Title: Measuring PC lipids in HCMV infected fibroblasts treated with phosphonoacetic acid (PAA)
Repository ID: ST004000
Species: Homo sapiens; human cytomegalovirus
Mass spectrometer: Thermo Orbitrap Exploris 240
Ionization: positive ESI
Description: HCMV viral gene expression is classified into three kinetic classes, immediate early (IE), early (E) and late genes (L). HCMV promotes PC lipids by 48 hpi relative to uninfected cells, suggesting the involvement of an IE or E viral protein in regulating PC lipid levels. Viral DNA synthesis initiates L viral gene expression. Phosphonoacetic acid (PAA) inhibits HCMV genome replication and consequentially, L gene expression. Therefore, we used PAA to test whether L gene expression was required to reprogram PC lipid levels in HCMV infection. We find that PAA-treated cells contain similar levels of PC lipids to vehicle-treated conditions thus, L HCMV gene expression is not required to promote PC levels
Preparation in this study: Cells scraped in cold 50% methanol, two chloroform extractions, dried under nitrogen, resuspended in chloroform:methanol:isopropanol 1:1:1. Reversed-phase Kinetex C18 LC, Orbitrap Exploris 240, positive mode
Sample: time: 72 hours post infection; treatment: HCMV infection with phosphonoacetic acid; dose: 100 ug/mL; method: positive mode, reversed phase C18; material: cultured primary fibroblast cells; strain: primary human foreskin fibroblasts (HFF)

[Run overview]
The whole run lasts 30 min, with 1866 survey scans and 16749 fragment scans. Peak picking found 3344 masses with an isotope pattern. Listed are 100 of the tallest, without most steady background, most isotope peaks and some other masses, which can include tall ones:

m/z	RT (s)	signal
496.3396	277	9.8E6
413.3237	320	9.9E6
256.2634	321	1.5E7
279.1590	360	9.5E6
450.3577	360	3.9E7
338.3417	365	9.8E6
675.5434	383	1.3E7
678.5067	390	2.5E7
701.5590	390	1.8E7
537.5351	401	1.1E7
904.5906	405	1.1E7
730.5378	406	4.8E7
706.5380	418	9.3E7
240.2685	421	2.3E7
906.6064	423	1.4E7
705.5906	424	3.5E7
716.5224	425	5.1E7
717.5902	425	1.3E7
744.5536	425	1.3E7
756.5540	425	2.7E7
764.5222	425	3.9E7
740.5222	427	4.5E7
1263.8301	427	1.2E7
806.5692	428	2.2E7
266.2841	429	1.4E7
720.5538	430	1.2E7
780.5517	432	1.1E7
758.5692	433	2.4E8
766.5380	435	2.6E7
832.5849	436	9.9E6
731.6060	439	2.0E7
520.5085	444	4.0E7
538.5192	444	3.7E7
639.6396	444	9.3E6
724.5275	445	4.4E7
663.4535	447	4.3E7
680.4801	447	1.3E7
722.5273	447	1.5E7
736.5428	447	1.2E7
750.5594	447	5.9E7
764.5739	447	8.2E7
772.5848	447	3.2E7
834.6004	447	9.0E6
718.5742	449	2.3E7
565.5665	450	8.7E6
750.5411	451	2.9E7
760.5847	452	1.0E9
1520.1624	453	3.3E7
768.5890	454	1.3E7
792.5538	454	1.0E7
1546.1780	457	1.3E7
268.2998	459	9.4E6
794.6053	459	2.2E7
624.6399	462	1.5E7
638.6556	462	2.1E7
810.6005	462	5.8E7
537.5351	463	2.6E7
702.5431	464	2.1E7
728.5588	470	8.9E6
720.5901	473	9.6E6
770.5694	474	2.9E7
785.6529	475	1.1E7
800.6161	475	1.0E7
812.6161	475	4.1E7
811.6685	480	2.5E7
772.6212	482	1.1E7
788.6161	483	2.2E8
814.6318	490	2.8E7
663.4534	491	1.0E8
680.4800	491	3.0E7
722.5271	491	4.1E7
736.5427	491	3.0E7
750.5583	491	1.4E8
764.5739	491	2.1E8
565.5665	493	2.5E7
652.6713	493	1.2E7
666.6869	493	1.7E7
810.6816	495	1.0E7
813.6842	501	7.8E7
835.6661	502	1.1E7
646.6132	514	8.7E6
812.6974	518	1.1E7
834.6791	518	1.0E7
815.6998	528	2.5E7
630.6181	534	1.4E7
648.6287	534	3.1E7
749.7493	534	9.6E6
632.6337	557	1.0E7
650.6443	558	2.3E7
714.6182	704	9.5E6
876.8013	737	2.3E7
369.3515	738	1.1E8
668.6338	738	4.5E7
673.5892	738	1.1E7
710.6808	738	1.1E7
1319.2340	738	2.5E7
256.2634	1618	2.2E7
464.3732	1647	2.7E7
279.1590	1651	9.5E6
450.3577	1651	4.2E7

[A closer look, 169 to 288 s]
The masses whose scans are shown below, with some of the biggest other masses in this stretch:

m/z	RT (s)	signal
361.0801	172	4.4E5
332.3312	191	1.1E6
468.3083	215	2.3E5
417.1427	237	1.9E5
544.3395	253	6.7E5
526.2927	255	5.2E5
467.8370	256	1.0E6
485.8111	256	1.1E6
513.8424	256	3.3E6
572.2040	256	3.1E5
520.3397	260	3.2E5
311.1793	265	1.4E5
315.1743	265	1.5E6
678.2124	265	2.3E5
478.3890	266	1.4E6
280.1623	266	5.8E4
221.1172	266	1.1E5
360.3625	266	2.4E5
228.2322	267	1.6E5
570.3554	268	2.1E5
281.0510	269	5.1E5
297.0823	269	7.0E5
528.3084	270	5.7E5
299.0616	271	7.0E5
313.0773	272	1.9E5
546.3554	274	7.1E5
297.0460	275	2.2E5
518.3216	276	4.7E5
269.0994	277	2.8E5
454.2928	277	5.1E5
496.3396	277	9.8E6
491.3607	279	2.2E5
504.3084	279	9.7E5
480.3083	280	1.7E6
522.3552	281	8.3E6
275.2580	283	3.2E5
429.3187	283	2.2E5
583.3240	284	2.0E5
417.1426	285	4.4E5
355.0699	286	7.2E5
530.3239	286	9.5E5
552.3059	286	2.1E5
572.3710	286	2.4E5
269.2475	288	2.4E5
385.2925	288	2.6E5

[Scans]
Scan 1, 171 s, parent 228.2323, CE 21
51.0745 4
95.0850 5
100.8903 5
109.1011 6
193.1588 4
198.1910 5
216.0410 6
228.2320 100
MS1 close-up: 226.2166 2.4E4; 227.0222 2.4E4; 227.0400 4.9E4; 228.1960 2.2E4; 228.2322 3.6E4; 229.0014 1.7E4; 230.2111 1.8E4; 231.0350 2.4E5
Best ion formula, uncertain: C14H30NO+. A better scan would help confirm this.

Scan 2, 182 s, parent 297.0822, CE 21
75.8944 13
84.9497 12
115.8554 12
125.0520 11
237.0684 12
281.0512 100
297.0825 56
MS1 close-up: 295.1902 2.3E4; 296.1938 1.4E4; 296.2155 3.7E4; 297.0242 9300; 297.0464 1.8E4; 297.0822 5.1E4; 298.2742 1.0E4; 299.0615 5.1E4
Likely siloxane background ion. A better scan would help confirm this.

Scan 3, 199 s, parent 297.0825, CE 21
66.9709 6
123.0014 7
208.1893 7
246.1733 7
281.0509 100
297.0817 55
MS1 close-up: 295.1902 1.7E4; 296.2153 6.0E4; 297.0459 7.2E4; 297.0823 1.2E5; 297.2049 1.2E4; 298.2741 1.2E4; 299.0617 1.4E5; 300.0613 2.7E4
Likely siloxane background ion. A better scan would help confirm this.

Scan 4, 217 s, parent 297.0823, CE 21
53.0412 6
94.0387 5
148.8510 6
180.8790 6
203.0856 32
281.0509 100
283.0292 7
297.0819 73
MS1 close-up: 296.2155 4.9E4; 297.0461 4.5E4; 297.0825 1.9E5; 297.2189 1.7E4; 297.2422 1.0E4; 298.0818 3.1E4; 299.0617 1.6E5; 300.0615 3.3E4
Likely siloxane background ion. A better scan would help confirm this.

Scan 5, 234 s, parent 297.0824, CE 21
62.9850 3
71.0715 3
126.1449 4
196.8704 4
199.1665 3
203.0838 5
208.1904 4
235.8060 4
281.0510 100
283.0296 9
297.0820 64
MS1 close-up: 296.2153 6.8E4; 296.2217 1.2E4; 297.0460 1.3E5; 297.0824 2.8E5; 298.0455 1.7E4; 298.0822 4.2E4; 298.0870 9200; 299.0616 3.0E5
Likely siloxane background ion. A better scan would help confirm this.

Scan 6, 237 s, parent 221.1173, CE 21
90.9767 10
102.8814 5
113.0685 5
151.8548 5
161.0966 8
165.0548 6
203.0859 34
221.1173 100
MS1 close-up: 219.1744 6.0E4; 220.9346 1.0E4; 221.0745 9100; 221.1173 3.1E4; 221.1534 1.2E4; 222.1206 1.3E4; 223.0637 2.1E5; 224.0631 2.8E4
No formula scored well. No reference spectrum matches. The spectrum may be mixed.

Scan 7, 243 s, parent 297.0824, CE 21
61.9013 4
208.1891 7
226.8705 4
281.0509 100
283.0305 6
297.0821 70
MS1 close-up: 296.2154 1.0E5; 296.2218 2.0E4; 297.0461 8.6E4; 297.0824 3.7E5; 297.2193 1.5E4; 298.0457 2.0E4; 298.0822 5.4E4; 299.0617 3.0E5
Likely siloxane background ion. A better scan would help confirm this.

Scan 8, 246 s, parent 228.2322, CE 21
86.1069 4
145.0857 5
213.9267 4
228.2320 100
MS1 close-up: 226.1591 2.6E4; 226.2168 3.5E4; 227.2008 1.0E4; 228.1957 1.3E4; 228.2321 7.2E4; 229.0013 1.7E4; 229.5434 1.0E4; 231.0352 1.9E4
Best ion formula, uncertain: C14H30NO+.

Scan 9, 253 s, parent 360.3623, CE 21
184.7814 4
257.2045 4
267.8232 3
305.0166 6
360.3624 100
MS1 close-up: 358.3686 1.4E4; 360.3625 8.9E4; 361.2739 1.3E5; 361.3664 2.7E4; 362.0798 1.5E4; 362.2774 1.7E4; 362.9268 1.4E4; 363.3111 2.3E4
Best ion formula, uncertain: C25H46N+.

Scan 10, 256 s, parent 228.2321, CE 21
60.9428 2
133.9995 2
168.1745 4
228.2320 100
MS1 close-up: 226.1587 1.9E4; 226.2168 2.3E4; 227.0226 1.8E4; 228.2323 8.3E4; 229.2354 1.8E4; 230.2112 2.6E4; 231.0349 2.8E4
Composition C14H30NO+; not identified further. A better scan would help confirm this.

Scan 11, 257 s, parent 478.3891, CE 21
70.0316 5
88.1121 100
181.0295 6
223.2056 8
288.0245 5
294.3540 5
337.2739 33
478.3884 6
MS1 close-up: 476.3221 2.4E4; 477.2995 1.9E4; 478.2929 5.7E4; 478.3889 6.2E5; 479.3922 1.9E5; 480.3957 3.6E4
Best ion formula, uncertain: C29H52NO4+. Class: Steroids and steroid derivatives.
Assigned peaks: 88.1121 C5H14N+; 223.2056 C15H27O+; 337.2739 C21H37O3+ loss of C8H15NO; 478.3884 precursor
Chance of each structure for C29H51NO4 [M+H]+: CCCCCNC(=O)CCC(C)C1CCC2C3C(O)CC4CC(O)CCC4(C)C3CC(O)C12C: 13%; other: 87%

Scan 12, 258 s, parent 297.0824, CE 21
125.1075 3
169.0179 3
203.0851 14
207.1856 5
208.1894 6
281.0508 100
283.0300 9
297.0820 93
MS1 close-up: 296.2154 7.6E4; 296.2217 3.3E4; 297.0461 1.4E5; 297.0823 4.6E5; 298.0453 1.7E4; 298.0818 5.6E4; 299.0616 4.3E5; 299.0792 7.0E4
Likely siloxane background ion. A better scan would help confirm this.

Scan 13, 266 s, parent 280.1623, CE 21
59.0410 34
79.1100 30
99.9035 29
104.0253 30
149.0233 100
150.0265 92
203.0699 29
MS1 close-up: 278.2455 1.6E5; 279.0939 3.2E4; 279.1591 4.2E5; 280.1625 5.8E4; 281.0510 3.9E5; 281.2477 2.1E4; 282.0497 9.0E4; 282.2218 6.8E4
Composition C16H23O4+; not identified further. The selected precursor is its M+1 isotope peak.

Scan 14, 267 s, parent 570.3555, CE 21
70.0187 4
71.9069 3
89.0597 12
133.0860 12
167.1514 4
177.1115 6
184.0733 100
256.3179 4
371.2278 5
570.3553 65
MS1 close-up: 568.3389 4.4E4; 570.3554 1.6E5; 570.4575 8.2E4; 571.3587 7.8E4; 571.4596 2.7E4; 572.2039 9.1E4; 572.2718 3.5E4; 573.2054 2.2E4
Ion C30H53NO7P+, likely [M+H]+ of C30H52NO7P; structure open. Class: Glycerophospholipids.
Assigned peaks: 184.0733 C5H15NO4P+; 570.3553 precursor

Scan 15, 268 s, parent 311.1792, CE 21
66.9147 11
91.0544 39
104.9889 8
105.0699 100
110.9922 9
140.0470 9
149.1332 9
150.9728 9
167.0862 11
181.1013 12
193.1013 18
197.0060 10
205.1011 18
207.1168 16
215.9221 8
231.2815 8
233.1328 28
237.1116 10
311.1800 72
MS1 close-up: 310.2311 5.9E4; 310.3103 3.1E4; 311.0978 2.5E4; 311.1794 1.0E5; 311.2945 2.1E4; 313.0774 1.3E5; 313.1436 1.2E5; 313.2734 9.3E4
Best ion formula, uncertain: C24H23+.
Assigned peaks: 91.0544 C7H7+; 105.0699 C8H9+; 167.0862 C13H11+ loss of C11H12; 181.1013 C14H13+ loss of C10H10; 193.1013 C15H13+ loss of C9H10; 205.1011 C16H13+ loss of C8H10; 207.1168 C16H15+ loss of C8H8; 233.1328 C18H17+ loss of C6H6; 311.1800 precursor

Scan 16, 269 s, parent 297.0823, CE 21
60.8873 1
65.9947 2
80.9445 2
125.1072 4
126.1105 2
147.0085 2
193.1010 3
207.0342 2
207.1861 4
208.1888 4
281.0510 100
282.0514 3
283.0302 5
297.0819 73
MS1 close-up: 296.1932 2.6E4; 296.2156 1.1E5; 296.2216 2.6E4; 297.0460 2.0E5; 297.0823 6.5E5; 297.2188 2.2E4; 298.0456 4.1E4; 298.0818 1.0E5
Likely siloxane background ion.

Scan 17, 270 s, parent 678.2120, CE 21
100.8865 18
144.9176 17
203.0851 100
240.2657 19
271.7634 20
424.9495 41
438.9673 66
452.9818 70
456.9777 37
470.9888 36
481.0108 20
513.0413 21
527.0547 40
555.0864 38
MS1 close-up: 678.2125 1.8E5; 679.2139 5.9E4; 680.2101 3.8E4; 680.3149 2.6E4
No formula scored well. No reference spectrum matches.

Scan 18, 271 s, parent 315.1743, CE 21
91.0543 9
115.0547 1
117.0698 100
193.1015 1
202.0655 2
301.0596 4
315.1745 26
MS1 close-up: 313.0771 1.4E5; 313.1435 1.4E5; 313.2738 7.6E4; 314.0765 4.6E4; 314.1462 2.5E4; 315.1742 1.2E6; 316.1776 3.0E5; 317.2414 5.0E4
Best ion formula, uncertain: C23H23O+.
Assigned peaks: 91.0543 C7H7+; 117.0698 C9H9+ loss of C14H14O; 315.1745 precursor

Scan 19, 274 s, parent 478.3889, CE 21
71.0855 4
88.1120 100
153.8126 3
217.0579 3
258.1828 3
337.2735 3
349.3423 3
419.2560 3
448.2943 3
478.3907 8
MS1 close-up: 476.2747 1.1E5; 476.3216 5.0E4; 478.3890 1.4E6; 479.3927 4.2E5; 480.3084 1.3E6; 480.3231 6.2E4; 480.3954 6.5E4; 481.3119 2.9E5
Best ion formula, uncertain: C29H52NO4+. Class: Steroids and steroid derivatives.
Assigned peaks: 71.0855 C5H11+; 88.1120 C5H14N+; 478.3907 precursor

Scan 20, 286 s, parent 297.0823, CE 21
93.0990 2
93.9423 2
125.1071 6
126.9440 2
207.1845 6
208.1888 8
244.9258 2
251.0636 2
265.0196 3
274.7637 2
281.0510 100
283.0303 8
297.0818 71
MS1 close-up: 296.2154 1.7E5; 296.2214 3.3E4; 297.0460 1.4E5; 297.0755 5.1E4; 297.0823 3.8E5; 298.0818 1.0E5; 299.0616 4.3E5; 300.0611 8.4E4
Likely siloxane background ion. A better scan would help confirm this.

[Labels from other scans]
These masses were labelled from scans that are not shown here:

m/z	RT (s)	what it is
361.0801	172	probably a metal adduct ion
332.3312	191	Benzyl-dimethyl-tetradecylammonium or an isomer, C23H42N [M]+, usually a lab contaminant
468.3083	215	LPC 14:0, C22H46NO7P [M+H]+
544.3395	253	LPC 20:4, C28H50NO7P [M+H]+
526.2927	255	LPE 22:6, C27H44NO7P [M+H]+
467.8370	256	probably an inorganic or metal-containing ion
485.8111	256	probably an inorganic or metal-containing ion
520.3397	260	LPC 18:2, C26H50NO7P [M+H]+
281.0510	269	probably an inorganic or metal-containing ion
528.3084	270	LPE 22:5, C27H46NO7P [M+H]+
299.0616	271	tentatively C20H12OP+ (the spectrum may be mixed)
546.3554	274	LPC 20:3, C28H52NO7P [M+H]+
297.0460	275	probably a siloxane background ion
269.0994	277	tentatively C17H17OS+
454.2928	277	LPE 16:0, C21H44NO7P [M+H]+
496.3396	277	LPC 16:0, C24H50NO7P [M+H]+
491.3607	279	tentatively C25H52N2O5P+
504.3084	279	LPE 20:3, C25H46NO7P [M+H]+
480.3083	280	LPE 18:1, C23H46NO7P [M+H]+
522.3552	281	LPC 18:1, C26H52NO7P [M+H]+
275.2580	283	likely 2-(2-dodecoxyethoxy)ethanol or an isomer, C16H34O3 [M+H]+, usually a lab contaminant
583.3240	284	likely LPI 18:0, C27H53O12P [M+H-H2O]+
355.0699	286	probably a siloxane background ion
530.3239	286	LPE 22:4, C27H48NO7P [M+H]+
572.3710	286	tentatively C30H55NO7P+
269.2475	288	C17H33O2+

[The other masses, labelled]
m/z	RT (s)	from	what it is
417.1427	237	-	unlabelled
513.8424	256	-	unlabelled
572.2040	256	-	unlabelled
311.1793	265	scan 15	tentatively C24H23+
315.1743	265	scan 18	tentatively C23H23O+
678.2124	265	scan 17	unlabelled
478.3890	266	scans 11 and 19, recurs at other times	tentatively C29H52NO4+ (perhaps background, or a peak's tail)
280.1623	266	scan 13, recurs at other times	perhaps an isotope peak of C16H23O4+ (perhaps background, or a peak's tail)
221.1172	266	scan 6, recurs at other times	unlabelled (perhaps background, or a peak's tail)
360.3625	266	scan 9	tentatively C25H46N+
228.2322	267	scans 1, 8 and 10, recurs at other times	tentatively C14H30NO+ (perhaps background, or a peak's tail)
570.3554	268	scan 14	probably C30H52NO7P [M+H]+
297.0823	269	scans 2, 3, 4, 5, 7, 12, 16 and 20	probably a siloxane background ion
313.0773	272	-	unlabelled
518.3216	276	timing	probably [M+Na]+ of the molecule that gives 496.3396 (LPC 16:0)
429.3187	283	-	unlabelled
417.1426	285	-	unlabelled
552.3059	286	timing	probably [M+Na]+ of the molecule that gives 530.3239 (LPE 22:4)
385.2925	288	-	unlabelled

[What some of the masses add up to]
- At 277 s, 2 masses probably come from one molecule, LPC 16:0 (C24H50NO7P): 496.3396 [M+H]+ and 518.3216 [M+Na]+.
- At 286 s, 2 masses probably come from one molecule, LPE 22:4 (C27H48NO7P): 530.3239 [M+H]+ and 552.3059 [M+Na]+.